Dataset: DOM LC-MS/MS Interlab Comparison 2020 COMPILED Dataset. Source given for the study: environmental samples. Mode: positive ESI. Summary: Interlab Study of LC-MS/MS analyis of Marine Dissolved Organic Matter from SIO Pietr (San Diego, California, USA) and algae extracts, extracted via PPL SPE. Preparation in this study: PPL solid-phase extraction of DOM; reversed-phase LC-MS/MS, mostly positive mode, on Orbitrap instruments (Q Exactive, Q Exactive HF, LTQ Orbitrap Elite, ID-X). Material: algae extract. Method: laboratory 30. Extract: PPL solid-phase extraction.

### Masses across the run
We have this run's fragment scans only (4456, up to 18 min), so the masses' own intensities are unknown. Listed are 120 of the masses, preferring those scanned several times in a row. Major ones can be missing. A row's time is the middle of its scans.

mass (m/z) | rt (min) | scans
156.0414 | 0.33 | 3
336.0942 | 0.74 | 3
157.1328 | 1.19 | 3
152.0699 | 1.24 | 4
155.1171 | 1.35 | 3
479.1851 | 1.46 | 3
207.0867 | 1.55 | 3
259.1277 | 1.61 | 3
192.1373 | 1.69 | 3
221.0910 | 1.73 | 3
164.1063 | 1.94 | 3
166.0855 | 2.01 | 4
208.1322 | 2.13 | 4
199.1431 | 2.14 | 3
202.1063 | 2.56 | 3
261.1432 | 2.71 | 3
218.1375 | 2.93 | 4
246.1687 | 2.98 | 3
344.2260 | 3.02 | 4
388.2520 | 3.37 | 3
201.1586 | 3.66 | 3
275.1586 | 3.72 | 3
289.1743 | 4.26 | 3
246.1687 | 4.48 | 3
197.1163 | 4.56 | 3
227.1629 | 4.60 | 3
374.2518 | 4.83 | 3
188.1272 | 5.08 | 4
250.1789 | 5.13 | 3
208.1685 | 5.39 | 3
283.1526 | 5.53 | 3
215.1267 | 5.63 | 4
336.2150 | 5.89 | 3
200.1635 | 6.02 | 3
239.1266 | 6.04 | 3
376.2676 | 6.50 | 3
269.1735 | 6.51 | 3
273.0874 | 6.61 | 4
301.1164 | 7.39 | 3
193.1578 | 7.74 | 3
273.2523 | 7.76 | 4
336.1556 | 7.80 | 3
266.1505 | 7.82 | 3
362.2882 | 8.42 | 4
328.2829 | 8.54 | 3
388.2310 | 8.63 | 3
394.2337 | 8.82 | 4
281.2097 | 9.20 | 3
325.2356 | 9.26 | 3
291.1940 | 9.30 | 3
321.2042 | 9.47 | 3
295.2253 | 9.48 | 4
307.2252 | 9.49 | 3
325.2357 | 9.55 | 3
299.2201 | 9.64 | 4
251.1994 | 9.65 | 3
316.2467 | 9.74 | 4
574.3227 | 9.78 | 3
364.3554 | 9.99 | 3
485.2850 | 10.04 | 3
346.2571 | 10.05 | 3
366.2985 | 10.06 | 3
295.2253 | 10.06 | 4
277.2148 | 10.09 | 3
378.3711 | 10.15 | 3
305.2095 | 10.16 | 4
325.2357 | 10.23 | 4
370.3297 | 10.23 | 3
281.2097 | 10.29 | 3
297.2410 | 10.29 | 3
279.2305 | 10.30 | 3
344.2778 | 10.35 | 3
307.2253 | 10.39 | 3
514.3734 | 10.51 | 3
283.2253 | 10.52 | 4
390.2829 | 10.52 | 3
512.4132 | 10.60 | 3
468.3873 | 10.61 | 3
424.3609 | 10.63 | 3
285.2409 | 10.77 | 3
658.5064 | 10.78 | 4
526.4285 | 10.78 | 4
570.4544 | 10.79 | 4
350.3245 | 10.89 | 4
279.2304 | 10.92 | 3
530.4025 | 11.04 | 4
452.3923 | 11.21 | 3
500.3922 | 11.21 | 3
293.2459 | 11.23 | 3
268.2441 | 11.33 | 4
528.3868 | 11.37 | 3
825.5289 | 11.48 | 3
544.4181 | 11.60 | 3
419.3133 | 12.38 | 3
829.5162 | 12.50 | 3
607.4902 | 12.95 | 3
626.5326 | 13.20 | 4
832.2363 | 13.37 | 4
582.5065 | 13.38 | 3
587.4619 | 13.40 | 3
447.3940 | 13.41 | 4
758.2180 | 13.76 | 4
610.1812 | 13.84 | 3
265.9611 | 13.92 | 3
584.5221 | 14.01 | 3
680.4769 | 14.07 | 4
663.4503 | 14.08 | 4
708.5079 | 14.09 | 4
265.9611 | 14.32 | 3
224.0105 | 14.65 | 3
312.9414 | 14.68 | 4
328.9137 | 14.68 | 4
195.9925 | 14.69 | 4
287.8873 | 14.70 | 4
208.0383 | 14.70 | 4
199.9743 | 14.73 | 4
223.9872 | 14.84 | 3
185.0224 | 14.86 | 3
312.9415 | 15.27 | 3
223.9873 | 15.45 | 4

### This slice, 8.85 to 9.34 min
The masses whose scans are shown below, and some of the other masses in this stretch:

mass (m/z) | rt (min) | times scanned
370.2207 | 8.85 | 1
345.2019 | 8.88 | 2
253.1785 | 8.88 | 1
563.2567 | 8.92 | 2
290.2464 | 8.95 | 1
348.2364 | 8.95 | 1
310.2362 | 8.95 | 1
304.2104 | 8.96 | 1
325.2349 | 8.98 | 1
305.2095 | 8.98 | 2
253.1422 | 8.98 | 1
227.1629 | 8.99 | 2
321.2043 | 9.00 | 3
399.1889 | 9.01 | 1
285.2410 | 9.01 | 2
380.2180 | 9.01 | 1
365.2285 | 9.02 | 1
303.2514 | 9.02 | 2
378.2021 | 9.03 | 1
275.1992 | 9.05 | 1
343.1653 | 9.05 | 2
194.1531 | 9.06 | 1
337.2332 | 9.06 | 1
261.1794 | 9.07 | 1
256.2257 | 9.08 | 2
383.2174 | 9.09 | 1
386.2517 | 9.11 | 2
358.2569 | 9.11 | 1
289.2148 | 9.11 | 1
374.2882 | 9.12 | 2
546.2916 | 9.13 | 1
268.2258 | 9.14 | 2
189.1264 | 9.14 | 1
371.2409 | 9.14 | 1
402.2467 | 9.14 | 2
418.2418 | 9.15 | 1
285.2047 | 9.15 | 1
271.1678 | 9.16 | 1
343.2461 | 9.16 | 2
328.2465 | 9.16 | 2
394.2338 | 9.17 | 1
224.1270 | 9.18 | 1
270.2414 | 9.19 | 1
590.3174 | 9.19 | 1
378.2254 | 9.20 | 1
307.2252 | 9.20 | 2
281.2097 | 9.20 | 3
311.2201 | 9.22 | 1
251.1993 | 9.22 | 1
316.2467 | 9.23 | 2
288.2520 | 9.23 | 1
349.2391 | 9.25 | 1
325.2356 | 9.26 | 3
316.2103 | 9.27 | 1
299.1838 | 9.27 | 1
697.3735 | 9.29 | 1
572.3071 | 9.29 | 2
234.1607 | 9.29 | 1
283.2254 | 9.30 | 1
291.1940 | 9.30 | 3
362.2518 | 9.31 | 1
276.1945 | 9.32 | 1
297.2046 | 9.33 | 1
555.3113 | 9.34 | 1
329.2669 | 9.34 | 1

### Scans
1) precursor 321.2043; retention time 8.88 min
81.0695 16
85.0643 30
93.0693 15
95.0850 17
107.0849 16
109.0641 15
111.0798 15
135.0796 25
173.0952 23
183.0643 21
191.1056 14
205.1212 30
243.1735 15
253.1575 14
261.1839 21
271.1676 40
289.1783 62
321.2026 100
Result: Ion formula C19H29O4+; adduct and structure open. Estimated probability 1.00.
Annotated peaks: 321.2026: precursor | 289.1783: C18H25O3+ (CH4O lost) | 271.1676: C18H23O2+ | 261.1839: C17H25O2+ (C2H4O2 lost) | 253.1575: C18H21O+ | 243.1735: C17H23O+ (C2H6O3 lost) | 205.1212: C13H17O2+ (C6H12O2 lost) | 191.1056: C12H15O2+ (C7H14O2 lost) | 183.0643: C9H11O4+ (C10H18 lost) | 173.0952: C12H13O+ (C7H16O3 lost) | 135.0796: C9H11O+ (C10H18O3 lost) | 111.0798: C7H11O+ | 109.0641: C7H9O+ | 107.0849: C8H11+ | 95.0850: C7H11+ | 93.0693: C7H9+ | 85.0643: C5H9O+ | 81.0695: C6H9+

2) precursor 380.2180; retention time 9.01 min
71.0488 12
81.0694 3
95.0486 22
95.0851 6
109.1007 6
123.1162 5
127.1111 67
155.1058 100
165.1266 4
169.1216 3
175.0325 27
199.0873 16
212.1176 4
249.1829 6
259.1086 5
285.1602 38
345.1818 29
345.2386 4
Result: Neutral losses: H2O + NH3 to 345.1818. Small ions: 155.1058 C9H15O2+, 127.1111 C8H15O+, 109.1007 C8H13+, 95.0851 C7H11+, 95.0486 C6H7O+, 71.0488 C4H7O+.

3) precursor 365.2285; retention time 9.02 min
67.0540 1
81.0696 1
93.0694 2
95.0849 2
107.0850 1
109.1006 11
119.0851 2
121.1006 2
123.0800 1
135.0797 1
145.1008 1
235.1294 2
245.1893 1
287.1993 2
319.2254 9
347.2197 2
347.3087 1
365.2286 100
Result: Small ions: 145.1008 C11H13+, 135.0797 C9H11O+, 123.0800 C8H11O+, 121.1006 C9H13+, 119.0851 C9H11+, 109.1006 C8H13+, 107.0850 C8H11+, 95.0849 C7H11+, 93.0694 C7H9+, 81.0696 C6H9+, 67.0540 C5H7+.

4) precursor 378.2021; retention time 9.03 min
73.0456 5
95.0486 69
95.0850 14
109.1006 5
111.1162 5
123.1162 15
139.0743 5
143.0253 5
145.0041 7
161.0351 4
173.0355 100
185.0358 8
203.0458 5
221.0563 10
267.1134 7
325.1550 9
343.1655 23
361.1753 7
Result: Tentative formulas, best first: C17H33NO6P+ 0.10. Neutral losses: H2O + NH3 to 343.1655. Small ions: 123.1162 C9H15+, 111.1162 C8H15+, 109.1006 C8H13+, 95.0850 C7H11+, 95.0486 C6H7O+.

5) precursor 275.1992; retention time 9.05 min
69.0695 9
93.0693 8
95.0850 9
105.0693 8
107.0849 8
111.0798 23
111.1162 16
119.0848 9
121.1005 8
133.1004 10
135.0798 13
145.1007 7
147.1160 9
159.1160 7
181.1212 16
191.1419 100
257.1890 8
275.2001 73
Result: Ion formula C18H27O2+; adduct and structure open. Estimated probability 1.00.
Annotated peaks: 275.2001: precursor | 257.1890: C18H25O+ (H2O lost) | 191.1419: C13H19O+ (C5H8O lost) | 181.1212: C11H17O2+ (C7H10 lost) | 159.1160: C12H15+ (C6H12O2 lost) | 147.1160: C11H15+ (C7H12O2 lost) | 145.1007: C11H13+ (C7H14O2 lost) | 135.0798: C9H11O+ (C9H16O lost) | 133.1004: C10H13+ (C8H14O2 lost) | 121.1005: C9H13+ (C9H14O2 lost) | 119.0848: C9H11+ (C9H16O2 lost) | 111.1162: C8H15+ (C10H12O2 lost) | 111.0798: C7H11O+ (C11H16O lost) | 107.0849: C8H11+ (C10H16O2 lost) | 105.0693: C8H9+ (C10H18O2 lost) | 95.0850: C7H11+ (C11H16O2 lost) | 93.0693: C7H9+ (C11H18O2 lost) | 69.0695: C5H9+

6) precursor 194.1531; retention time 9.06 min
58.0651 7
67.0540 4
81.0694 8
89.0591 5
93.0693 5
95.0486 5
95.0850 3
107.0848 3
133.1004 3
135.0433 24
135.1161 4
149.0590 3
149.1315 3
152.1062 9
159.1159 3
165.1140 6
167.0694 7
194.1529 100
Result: C12H20NO+; most likely C12H19NO as [M+H]+. No structure assigned. Estimated probability 0.83.
Annotated peaks: 194.1529: precursor | 165.1140: C10H15NO+• | 159.1159: C12H15+ (H2O + NH3 lost) | 152.1062: C9H14NO+ (C3H6 lost) | 149.1315: C11H17+ (CH3NO lost) | 135.1161: C10H15+ (C2H5NO lost) | 133.1004: C10H13+ (C2H7NO lost) | 107.0848: C8H11+ (C4H9NO lost) | 95.0850: C7H11+ (C5H9NO lost) | 95.0486: C6H7O+ (C6H13N lost) | 93.0693: C7H9+ (C5H11NO lost) | 81.0694: C6H9+ (C6H11NO lost) | 67.0540: C5H7+ (C7H13NO lost) | 58.0651: C3H8N+ (C9H12O lost)

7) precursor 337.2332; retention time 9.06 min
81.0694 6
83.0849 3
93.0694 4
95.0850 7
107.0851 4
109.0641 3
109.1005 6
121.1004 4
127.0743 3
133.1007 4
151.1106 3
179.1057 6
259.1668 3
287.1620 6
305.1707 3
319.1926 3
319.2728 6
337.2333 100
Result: C18H34NaO4+; most likely C18H34O4 as [M+Na]+. No structure assigned. Another ion of the same compound would help confirm this. Estimated probability 0.75.
Annotated peaks: 337.2333: precursor | 179.1057: C11H15O2+ | 151.1106: C10H15O+ | 133.1007: C10H13+ | 127.0743: C7H11O2+ | 121.1004: C9H13+ | 109.1005: C8H13+ | 109.0641: C7H9O+ | 107.0851: C8H11+ | 95.0850: C7H11+ | 93.0694: C7H9+ | 83.0849: C6H11+ | 81.0694: C6H9+

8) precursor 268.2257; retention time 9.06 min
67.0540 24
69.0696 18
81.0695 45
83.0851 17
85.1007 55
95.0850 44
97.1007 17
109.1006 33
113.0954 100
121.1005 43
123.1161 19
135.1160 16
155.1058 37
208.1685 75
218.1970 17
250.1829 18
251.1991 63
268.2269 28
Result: Ion formula C16H30NO2+; adduct and structure open. Estimated probability 0.98.
Annotated peaks: 268.2269: precursor | 251.1991: C16H27O2+ (NH3 lost) | 208.1685: C13H22NO+ (C3H8O lost) | 155.1058: C9H15O2+ (C7H15N lost) | 135.1160: C10H15+ (C6H15NO2 lost) | 123.1161: C9H15+ (C7H15NO2 lost) | 121.1005: C9H13+ (C7H17NO2 lost) | 113.0954: C7H13O+ (C9H17NO lost) | 109.1006: C8H13+ (C8H17NO2 lost) | 97.1007: C7H13+ (C9H17NO2 lost) | 95.0850: C7H11+ (C9H19NO2 lost) | 85.1007: C6H13+ (C10H17NO2 lost) | 83.0851: C6H11+ (C10H19NO2 lost) | 81.0695: C6H9+ (C10H21NO2 lost) | 69.0696: C5H9+ (C11H21NO2 lost) | 67.0540: C5H7+

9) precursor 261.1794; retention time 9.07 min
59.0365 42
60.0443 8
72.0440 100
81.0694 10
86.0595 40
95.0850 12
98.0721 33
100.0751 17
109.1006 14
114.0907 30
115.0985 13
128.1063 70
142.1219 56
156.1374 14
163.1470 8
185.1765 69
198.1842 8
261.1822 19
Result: C12H25N2O4+; most likely C12H24N2O4 as [M+H]+. No structure assigned. Estimated probability 0.89.
Annotated peaks: 261.1822: precursor | 156.1374: C9H18NO+ (C3H7NO3 lost) | 142.1219: C8H16NO+ (C4H9NO3 lost) | 128.1063: C7H14NO+ (C5H11NO3 lost) | 114.0907: C6H12NO+ (C6H13NO3 lost) | 109.1006: C8H13+ (C4H12N2O4 lost) | 100.0751: C5H10NO+ (C7H15NO3 lost) | 95.0850: C7H11+ (C5H14N2O4 lost) | 86.0595: C4H8NO+ (C8H17NO3 lost) | 81.0694: C6H9+ (C6H16N2O4 lost) | 72.0440: C3H6NO+ (C9H19NO3 lost) | 60.0443: C2H6NO+

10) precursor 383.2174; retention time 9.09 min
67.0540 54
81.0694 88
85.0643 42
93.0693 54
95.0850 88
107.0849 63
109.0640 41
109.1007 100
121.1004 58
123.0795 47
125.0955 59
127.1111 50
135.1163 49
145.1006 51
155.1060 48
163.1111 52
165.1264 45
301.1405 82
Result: Tentative composition C22H32NaO4+. Estimated probability 0.65.
Annotated peaks: 165.1264: C11H17O+ | 163.1111: C11H15O+ | 155.1060: C9H15O2+ | 145.1006: C11H13+ | 135.1163: C10H15+ | 127.1111: C8H15O+ | 125.0955: C8H13O+ | 123.0795: C8H11O+ | 121.1004: C9H13+ | 109.1007: C8H13+ | 109.0640: C7H9O+ | 107.0849: C8H11+ | 95.0850: C7H11+ | 93.0693: C7H9+ | 85.0643: C5H9O+ | 81.0694: C6H9+ | 67.0540: C5H7+

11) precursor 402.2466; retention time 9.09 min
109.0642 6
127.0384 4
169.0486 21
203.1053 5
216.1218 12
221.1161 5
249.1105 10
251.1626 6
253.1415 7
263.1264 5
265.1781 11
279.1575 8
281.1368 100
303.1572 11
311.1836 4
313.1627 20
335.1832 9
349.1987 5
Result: C20H36NO7+; most likely C20H32O7 as [M+NH4]+. No structure assigned. Much of the strong signal is not assigned to this ion.

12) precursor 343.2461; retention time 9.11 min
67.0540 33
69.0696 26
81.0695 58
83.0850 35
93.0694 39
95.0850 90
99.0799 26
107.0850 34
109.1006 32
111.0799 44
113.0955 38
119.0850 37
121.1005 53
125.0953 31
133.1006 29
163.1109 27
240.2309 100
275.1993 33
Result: C19H35O5+; most likely C19H34O5 as [M+H]+. No structure assigned. Estimated probability 0.80.
Annotated peaks: 275.1993: C18H27O2+ | 163.1109: C11H15O+ | 133.1006: C10H13+ | 125.0953: C8H13O+ | 121.1005: C9H13+ | 119.0850: C9H11+ | 113.0955: C7H13O+ | 111.0799: C7H11O+ | 109.1006: C8H13+ | 107.0850: C8H11+ | 99.0799: C6H11O+ | 95.0850: C7H11+ | 93.0694: C7H9+ | 83.0850: C6H11+ | 81.0695: C6H9+ | 69.0696: C5H9+ | 67.0540: C5H7+

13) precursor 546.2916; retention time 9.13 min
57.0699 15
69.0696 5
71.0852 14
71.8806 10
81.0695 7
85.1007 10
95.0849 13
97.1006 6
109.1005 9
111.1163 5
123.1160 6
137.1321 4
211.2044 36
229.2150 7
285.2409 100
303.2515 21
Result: Tentatively the lipid SQMG 14:0 (C23H44O11S, [M+NH4]+). Estimated probability 0.66.
Annotated peaks: 303.2515: C17H35O4+ | 285.2409: C17H33O3+ | 229.2150: C14H29O2+ | 211.2044: C14H27O+ | 137.1321: C10H17+ | 123.1160: C9H15+ | 111.1163: C8H15+ | 109.1005: C8H13+ | 97.1006: C7H13+ | 95.0849: C7H11+ | 85.1007: C6H13+ | 81.0695: C6H9+ | 71.0852: C5H11+ | 69.0696: C5H9+ | 57.0699: C4H9+

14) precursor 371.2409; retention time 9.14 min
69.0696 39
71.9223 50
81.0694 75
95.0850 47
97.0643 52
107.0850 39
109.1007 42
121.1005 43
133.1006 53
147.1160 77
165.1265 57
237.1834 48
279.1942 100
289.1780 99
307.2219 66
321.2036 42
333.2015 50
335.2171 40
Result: C20H35O6+; most likely C20H34O6 as [M+H]+. No structure assigned. Estimated probability 0.85.
Annotated peaks: 321.2036: C19H29O4+ | 289.1780: C18H25O3+ | 279.1942: C17H27O3+ (C3H8O3 lost) | 237.1834: C15H25O2+ (C5H10O4 lost) | 165.1265: C11H17O+ | 147.1160: C11H15+ | 133.1006: C10H13+ | 121.1005: C9H13+ | 109.1007: C8H13+ | 107.0850: C8H11+ | 97.0643: C6H9O+ | 95.0850: C7H11+ | 81.0694: C6H9+ | 69.0696: C5H9+

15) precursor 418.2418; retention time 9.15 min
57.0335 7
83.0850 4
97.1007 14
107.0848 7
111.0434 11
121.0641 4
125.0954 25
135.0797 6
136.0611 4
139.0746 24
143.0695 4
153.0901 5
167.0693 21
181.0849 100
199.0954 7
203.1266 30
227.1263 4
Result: C20H36NO8+; most likely C20H32O8 as [M+NH4]+. No structure assigned. Estimated probability 0.89.
Annotated peaks: 227.1263: C12H19O4+ (C8H17NO4 lost) | 203.1266: C10H19O4+ | 199.0954: C10H15O4+ | 181.0849: C10H13O3+ | 167.0693: C9H11O3+ | 153.0901: C9H13O2+ | 143.0695: C7H11O3+ | 139.0746: C8H11O2+ | 135.0797: C9H11O+ | 125.0954: C8H13O+ | 121.0641: C8H9O+ | 111.0434: C6H7O2+ | 107.0848: C8H11+ | 97.1007: C7H13+ | 83.0850: C6H11+ | 57.0335: C3H5O+

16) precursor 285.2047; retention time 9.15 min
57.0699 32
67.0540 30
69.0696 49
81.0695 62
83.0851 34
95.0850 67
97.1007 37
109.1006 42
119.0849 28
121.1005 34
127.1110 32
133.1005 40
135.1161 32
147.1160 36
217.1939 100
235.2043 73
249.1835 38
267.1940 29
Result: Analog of Nephrosteranic acid (CCCCCCCCCCCC1OC(=O)C(C)C1C(=O)O); mass difference -14.0157, -CH2. 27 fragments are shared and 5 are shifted. Likely C16H28O4, observed as [M+H]+. Likely change: one CH2 fewer (demethylated form or lower homolog). The formula is firmer than the structure.
Annotated peaks: 267.1940: C16H27O3+ (H2O lost) | 249.1835: C16H25O2+ (2 H2O lost) | 147.1160: C11H15+ | 135.1161: C10H15+ (C6H14O4 lost) | 133.1005: C10H13+ | 121.1005: C9H13+ (C7H16O4 lost) | 119.0849: C9H11+ | 109.1006: C8H13+ (C8H16O4 lost) | 97.1007: C7H13+ (C9H16O4 lost) | 95.0850: C7H11+ (C9H18O4 lost) | 83.0851: C6H11+ | 81.0695: C6H9+ | 69.0696: C5H9+ | 67.0540: C5H7+ | 57.0699: C4H9+

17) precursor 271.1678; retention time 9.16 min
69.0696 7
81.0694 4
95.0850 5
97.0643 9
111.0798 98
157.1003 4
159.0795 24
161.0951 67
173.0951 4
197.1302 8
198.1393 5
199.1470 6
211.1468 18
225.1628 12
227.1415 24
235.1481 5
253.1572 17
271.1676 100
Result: Ion formula C18H23O2+; adduct and structure open. Estimated probability 1.00.
Annotated peaks: 271.1676: precursor | 253.1572: C18H21O+ (H2O lost) | 227.1415: C16H19O+ (C2H4O lost) | 225.1628: C17H21+ (CH2O2 lost) | 211.1468: C16H19+ (C2H4O2 lost) | 199.1470: C15H19+ (C3H4O2 lost) | 173.0951: C12H13O+ (C6H10O lost) | 161.0951: C11H13O+ (C7H10O lost) | 159.0795: C11H11O+ (C7H12O lost) | 157.1003: C12H13+ (C6H10O2 lost) | 111.0798: C7H11O+ (C11H12O lost) | 97.0643: C6H9O+ (C12H14O lost) | 95.0850: C7H11+ (C11H12O2 lost) | 81.0694: C6H9+ (C12H14O2 lost) | 69.0696: C5H9+

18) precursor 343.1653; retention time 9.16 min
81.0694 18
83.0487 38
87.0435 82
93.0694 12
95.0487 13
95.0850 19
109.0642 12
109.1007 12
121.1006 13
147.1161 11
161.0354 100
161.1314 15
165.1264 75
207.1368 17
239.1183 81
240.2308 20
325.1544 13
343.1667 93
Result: Tentative formulas, best first: C17H28O5P+ 0.75; C18H28ClO4+ 0.15. Assuming C17H28O5P+: peaks explained: 325.1544 C17H26O4P+, 207.1368 C13H19O2+, 165.1264 C11H17O+, 161.1314 C12H17+, 161.0354 C6H10O3P+, 147.1161 C11H15+, 121.1006 C9H13+, 109.1007 C8H13+, 109.0642 C7H9O+, 95.0850 C7H11+, 95.0487 C6H7O+, 93.0694 C7H9+, 87.0435 C4H7O2+, 83.0487 C5H7O+, 81.0694 C6H9+. Neutral losses: H2O to 325.1544.

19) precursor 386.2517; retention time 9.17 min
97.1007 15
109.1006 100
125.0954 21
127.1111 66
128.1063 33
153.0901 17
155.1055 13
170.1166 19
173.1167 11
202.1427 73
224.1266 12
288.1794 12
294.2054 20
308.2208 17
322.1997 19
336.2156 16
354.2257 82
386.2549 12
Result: Ion formula C20H36NO6+; adduct and structure open. Estimated probability 1.00.
Annotated peaks: 386.2549: precursor | 354.2257: C19H32NO5+ (CH4O lost) | 336.2156: C19H30NO4+ | 322.1997: C18H28NO4+ | 308.2208: C18H30NO3+ (C2H6O3 lost) | 294.2054: C17H28NO3+ (C3H8O3 lost) | 288.1794: C14H26NO5+ (C6H10O lost) | 224.1266: C12H18NO3+ (C8H18O3 lost) | 202.1427: C10H20NO3+ (C10H16O3 lost) | 173.1167: C9H17O3+ | 170.1166: C9H16NO2+ | 155.1055: C9H15O2+ | 153.0901: C9H13O2+ | 128.1063: C7H14NO+ | 127.1111: C8H15O+ | 125.0954: C8H13O+ | 109.1006: C8H13+ | 97.1007: C7H13+

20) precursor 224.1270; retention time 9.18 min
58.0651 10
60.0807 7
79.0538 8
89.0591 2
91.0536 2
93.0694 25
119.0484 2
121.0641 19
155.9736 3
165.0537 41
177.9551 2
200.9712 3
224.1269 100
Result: Ion formula C12H18NO3+; adduct and structure open. Estimated probability 1.00.
Annotated peaks: 224.1269: precursor | 165.0537: C9H9O3+ (C3H9N lost) | 121.0641: C8H9O+ (C4H9NO2 lost) | 119.0484: C8H7O+ (C4H11NO2 lost) | 93.0694: C7H9+ (C5H9NO3 lost) | 91.0536: C7H7+ (C5H11NO3 lost) | 79.0538: C6H7+ (C6H11NO3 lost) | 60.0807: C3H10N+ (C9H8O3 lost) | 58.0651: C3H8N+ (C9H10O3 lost)

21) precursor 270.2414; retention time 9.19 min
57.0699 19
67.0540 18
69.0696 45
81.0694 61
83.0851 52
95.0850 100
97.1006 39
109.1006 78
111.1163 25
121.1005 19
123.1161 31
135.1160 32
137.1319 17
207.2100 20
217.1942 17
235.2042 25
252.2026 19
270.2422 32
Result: Ion formula C16H32NO2+; adduct and structure open. Estimated probability 0.99.
Annotated peaks: 270.2422: precursor | 235.2042: C16H27O+ (H2O + NH3 lost) | 217.1942: C16H25+ (2 H2O + NH3 lost) | 207.2100: C15H27+ (CH5NO2 lost) | 137.1319: C10H17+ (C6H15NO2 lost) | 135.1160: C10H15+ | 123.1161: C9H15+ (C7H17NO2 lost) | 121.1005: C9H13+ | 111.1163: C8H15+ (C8H17NO2 lost) | 109.1006: C8H13+ (C8H19NO2 lost) | 97.1006: C7H13+ (C9H19NO2 lost) | 95.0850: C7H11+ (C9H21NO2 lost) | 83.0851: C6H11+ (C10H21NO2 lost) | 81.0694: C6H9+ (C10H23NO2 lost) | 69.0696: C5H9+ | 67.0540: C5H7+ | 57.0699: C4H9+

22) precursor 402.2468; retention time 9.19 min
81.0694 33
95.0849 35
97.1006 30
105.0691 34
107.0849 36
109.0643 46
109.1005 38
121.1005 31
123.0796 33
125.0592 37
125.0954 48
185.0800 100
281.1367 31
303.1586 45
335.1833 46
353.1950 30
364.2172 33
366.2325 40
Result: C20H36NO7+; most likely C20H32O7 as [M+NH4]+. No structure assigned. Estimated probability 0.90.
Annotated peaks: 353.1950: C19H29O6+ | 335.1833: C19H27O5+ | 185.0800: C9H13O4+ | 125.0954: C8H13O+ | 125.0592: C7H9O2+ | 123.0796: C8H11O+ | 121.1005: C9H13+ | 109.1005: C8H13+ | 109.0643: C7H9O+ | 107.0849: C8H11+ | 105.0691: C8H9+ | 97.1006: C7H13+ | 95.0849: C7H11+ | 81.0694: C6H9+

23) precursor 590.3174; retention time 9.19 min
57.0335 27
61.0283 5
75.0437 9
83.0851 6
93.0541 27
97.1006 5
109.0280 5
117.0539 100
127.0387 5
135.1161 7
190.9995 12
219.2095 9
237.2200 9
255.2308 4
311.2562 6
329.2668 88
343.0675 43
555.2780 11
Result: C25H52NO12S+; most likely C25H48O12S as [M+NH4]+. No structure assigned. Estimated probability 0.91.
Annotated peaks: 329.2668: C19H37O4+ | 311.2562: C19H35O3+ | 255.2308: C16H31O2+ | 237.2200: C16H29O+ | 219.2095: C16H27+ | 190.9995: C6H7O5S+ | 135.1161: C10H15+ | 127.0387: C6H7O3+ | 117.0539: C5H9O3+ | 109.0280: C6H5O2+ | 97.1006: C7H13+ | 93.0541: C3H9O3+ | 83.0851: C6H11+ | 75.0437: C3H7O2+ | 61.0283: C2H5O2+ | 57.0335: C3H5O+

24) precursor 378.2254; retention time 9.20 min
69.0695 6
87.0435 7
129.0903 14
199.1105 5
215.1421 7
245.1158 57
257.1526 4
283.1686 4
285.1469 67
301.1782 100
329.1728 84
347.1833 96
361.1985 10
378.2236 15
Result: C21H32NO5+; most likely C21H28O5 as [M+NH4]+. No structure assigned. Estimated probability 0.98.
Annotated peaks: 378.2236: precursor | 361.1985: C21H29O5+ (NH3 lost) | 347.1833: C20H27O5+ (CH5N lost) | 329.1728: C20H25O4+ | 301.1782: C19H25O3+ (C2H7NO2 lost) | 285.1469: C18H21O3+ | 283.1686: C19H23O2+ | 245.1158: C15H17O3+ (C6H15NO2 lost) | 215.1421: C15H19O+ (C6H13NO4 lost) | 199.1105: C14H15O+ (C7H17NO4 lost) | 129.0903: C7H13O2+ | 87.0435: C4H7O2+ | 69.0695: C5H9+

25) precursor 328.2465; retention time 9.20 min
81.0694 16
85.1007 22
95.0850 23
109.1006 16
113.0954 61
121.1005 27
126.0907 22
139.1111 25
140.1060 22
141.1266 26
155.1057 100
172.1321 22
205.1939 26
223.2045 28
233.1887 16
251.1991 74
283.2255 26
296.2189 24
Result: Ion formula C18H34NO4+; adduct and structure open. Estimated probability 0.90.
Annotated peaks: 283.2255: C17H31O3+ (CH3NO lost) | 251.1991: C16H27O2+ (C2H7NO2 lost) | 233.1887: C16H25O+ | 223.2045: C15H27O+ (C3H7NO3 lost) | 205.1939: C15H25+ (C3H9NO4 lost) | 172.1321: C9H18NO2+ (C9H16O2 lost) | 155.1057: C9H15O2+ (C9H19NO2 lost) | 141.1266: C9H17O+ (C9H17NO3 lost) | 139.1111: C9H15O+ (C9H19NO3 lost) | 121.1005: C9H13+ | 113.0954: C7H13O+ | 109.1006: C8H13+ | 95.0850: C7H11+ | 85.1007: C6H13+ | 81.0694: C6H9+

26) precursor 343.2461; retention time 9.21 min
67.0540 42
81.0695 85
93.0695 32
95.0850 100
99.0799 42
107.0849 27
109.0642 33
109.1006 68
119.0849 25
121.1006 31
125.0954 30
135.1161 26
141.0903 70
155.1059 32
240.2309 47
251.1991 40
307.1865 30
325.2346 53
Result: C19H35O5+; most likely C19H34O5 as [M+H]+. No structure assigned. Estimated probability 0.85.
Annotated peaks: 325.2346: C19H33O4+ (H2O lost) | 251.1991: C16H27O2+ (C3H8O3 lost) | 155.1059: C9H15O2+ (C10H20O3 lost) | 141.0903: C8H13O2+ | 135.1161: C10H15+ | 125.0954: C8H13O+ | 121.1006: C9H13+ | 119.0849: C9H11+ | 109.1006: C8H13+ | 109.0642: C7H9O+ | 107.0849: C8H11+ | 99.0799: C6H11O+ | 95.0850: C7H11+ | 93.0695: C7H9+ | 81.0695: C6H9+ | 67.0540: C5H7+

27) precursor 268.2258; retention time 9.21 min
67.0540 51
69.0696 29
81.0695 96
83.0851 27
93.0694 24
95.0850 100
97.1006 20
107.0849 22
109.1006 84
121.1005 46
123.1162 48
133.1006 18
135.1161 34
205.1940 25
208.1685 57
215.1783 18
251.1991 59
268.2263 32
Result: Ion formula C16H30NO2+; adduct and structure open. Estimated probability 0.97.
Annotated peaks: 268.2263: precursor | 251.1991: C16H27O2+ (NH3 lost) | 215.1783: C16H23+ (2 H2O + NH3 lost) | 208.1685: C13H22NO+ (C3H8O lost) | 205.1940: C15H25+ (CH5NO2 lost) | 135.1161: C10H15+ (C6H15NO2 lost) | 133.1006: C10H13+ | 123.1162: C9H15+ (C7H15NO2 lost) | 121.1005: C9H13+ (C7H17NO2 lost) | 109.1006: C8H13+ (C8H17NO2 lost) | 107.0849: C8H11+ (C8H19NO2 lost) | 97.1006: C7H13+ (C9H17NO2 lost) | 95.0850: C7H11+ (C9H19NO2 lost) | 93.0694: C7H9+ (C9H21NO2 lost) | 83.0851: C6H11+ (C10H19NO2 lost) | 81.0695: C6H9+ (C10H21NO2 lost) | 69.0696: C5H9+ (C11H21NO2 lost) | 67.0540: C5H7+

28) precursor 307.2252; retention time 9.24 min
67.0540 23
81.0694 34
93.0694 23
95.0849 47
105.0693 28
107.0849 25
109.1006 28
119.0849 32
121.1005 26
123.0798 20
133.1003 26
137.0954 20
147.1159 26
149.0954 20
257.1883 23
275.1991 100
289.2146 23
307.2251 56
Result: Appears at about the same time as scan 12, and together they fit one molecule, C19H34O5, as [M+H]+ there and [M+H-2H2O]+ here. The ion is then C19H31O3+.
Annotated peaks: 307.2251: precursor | 289.2146: C19H29O2+ (H2O lost) | 275.1991: C18H27O2+ (CH4O lost) | 257.1883: C18H25O+ | 149.0954: C10H13O+ (C9H18O2 lost) | 147.1159: C11H15+ (C8H16O3 lost) | 137.0954: C9H13O+ (C10H18O2 lost) | 133.1003: C10H13+ (C9H18O3 lost) | 123.0798: C8H11O+ (C11H20O2 lost) | 121.1005: C9H13+ (C10H18O3 lost) | 119.0849: C9H11+ (C10H20O3 lost) | 109.1006: C8H13+ (C11H18O3 lost) | 107.0849: C8H11+ | 105.0693: C8H9+ | 95.0849: C7H11+ | 93.0694: C7H9+ | 81.0694: C6H9+ | 67.0540: C5H7+

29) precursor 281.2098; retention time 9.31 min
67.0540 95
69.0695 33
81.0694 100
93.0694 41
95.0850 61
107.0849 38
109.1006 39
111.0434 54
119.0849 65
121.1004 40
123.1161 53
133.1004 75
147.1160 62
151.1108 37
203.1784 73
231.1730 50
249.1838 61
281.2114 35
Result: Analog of FA 18:3;O; mass difference -14.0157, -CH2. (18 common, 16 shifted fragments) That gives C17H28O3 ([M+H]+). The link is tentative.
Annotated peaks: 281.2114: precursor | 151.1108: C10H15O+ (C7H14O2 lost) | 147.1160: C11H15+ (C6H14O3 lost) | 133.1004: C10H13+ (C7H16O3 lost) | 123.1161: C9H15+ (C8H14O3 lost) | 121.1004: C9H13+ (C8H16O3 lost) | 119.0849: C9H11+ (C8H18O3 lost) | 109.1006: C8H13+ (C9H16O3 lost) | 107.0849: C8H11+ (C9H18O3 lost) | 95.0850: C7H11+ (C10H18O3 lost) | 93.0694: C7H9+ (C10H20O3 lost) | 81.0694: C6H9+ | 69.0695: C5H9+ | 67.0540: C5H7+

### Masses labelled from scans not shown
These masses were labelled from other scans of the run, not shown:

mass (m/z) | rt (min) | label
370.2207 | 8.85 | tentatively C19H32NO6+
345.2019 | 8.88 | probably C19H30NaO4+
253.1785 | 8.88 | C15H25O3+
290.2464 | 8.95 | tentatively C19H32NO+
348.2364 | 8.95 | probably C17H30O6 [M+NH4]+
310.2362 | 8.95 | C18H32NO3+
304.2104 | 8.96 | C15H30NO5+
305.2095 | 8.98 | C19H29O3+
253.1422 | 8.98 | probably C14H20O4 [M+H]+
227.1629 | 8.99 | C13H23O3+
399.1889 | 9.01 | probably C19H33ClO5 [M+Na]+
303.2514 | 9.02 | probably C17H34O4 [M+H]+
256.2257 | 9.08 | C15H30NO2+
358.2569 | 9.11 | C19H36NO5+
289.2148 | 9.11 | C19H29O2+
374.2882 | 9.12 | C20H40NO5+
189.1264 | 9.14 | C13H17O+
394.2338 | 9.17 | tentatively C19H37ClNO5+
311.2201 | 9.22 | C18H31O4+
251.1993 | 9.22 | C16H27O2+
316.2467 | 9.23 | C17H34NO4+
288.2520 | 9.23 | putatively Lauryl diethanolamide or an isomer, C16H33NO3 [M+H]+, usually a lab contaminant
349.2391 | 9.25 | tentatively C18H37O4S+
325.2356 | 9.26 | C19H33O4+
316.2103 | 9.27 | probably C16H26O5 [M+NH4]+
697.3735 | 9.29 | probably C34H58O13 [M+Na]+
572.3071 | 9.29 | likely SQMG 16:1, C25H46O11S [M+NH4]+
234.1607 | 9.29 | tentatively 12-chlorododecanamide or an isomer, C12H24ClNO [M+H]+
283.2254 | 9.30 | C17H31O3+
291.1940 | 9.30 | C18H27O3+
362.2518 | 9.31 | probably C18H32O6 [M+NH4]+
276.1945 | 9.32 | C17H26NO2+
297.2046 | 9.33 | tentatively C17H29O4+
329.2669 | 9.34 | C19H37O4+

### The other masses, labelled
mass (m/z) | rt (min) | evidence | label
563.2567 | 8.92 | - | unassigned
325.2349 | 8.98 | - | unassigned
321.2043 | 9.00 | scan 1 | C19H29O4+
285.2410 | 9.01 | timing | probably [M+H-H2O]+ of the molecule that gives 303.2514 (C17H34O4)
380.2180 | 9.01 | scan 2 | unassigned
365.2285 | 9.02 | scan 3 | unassigned
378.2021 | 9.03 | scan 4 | unassigned
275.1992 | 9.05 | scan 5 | C18H27O2+
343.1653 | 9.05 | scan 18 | unassigned
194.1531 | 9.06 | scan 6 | probably C12H19NO [M+H]+
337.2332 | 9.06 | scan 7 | probably C18H34O4 [M+Na]+
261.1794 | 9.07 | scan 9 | probably C12H24N2O4 [M+H]+
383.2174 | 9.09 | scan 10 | tentatively C22H32NaO4+
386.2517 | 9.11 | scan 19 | C20H36NO6+
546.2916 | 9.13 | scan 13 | tentatively SQMG 14:0, C23H44O11S [M+NH4]+
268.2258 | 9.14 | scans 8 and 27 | C16H30NO2+
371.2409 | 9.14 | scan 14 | probably C20H34O6 [M+H]+
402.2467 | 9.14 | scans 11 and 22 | probably C20H32O7 [M+NH4]+ (the spectrum may be mixed)
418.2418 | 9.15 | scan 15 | probably C20H32O8 [M+NH4]+
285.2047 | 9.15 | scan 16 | probably C16H28O4 [M+H]+
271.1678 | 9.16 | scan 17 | C18H23O2+
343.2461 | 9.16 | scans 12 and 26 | probably C19H34O5 [M+H]+
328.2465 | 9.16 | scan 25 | C18H34NO4+
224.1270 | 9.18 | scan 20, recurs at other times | C12H18NO3+ (perhaps background, or a peak's tail)
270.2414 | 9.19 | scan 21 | C16H32NO2+
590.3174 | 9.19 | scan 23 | probably C25H48O12S [M+NH4]+
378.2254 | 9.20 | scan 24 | probably C21H28O5 [M+NH4]+
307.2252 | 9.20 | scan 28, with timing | probably [M+H-2H2O]+ of the molecule that gives 343.2461 (C19H34O5)
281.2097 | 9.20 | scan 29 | probably C17H28O3 [M+H]+
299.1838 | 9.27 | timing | probably [M+H]+ of the molecule that gives 316.2103 (C16H26O5)
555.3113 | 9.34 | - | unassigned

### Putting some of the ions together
- At 9.02 min, 2 masses probably come from one molecule, C17H34O4: 303.2514 [M+H]+ and 285.2410 [M+H-H2O]+.
- At 9.16 min, 2 masses probably come from one molecule, C19H34O5: 343.2461 [M+H]+ and 307.2252 [M+H-2H2O]+.
- At 9.27 min, 2 masses probably come from one molecule, C16H26O5: 316.2103 [M+NH4]+ and 299.1838 [M+H]+.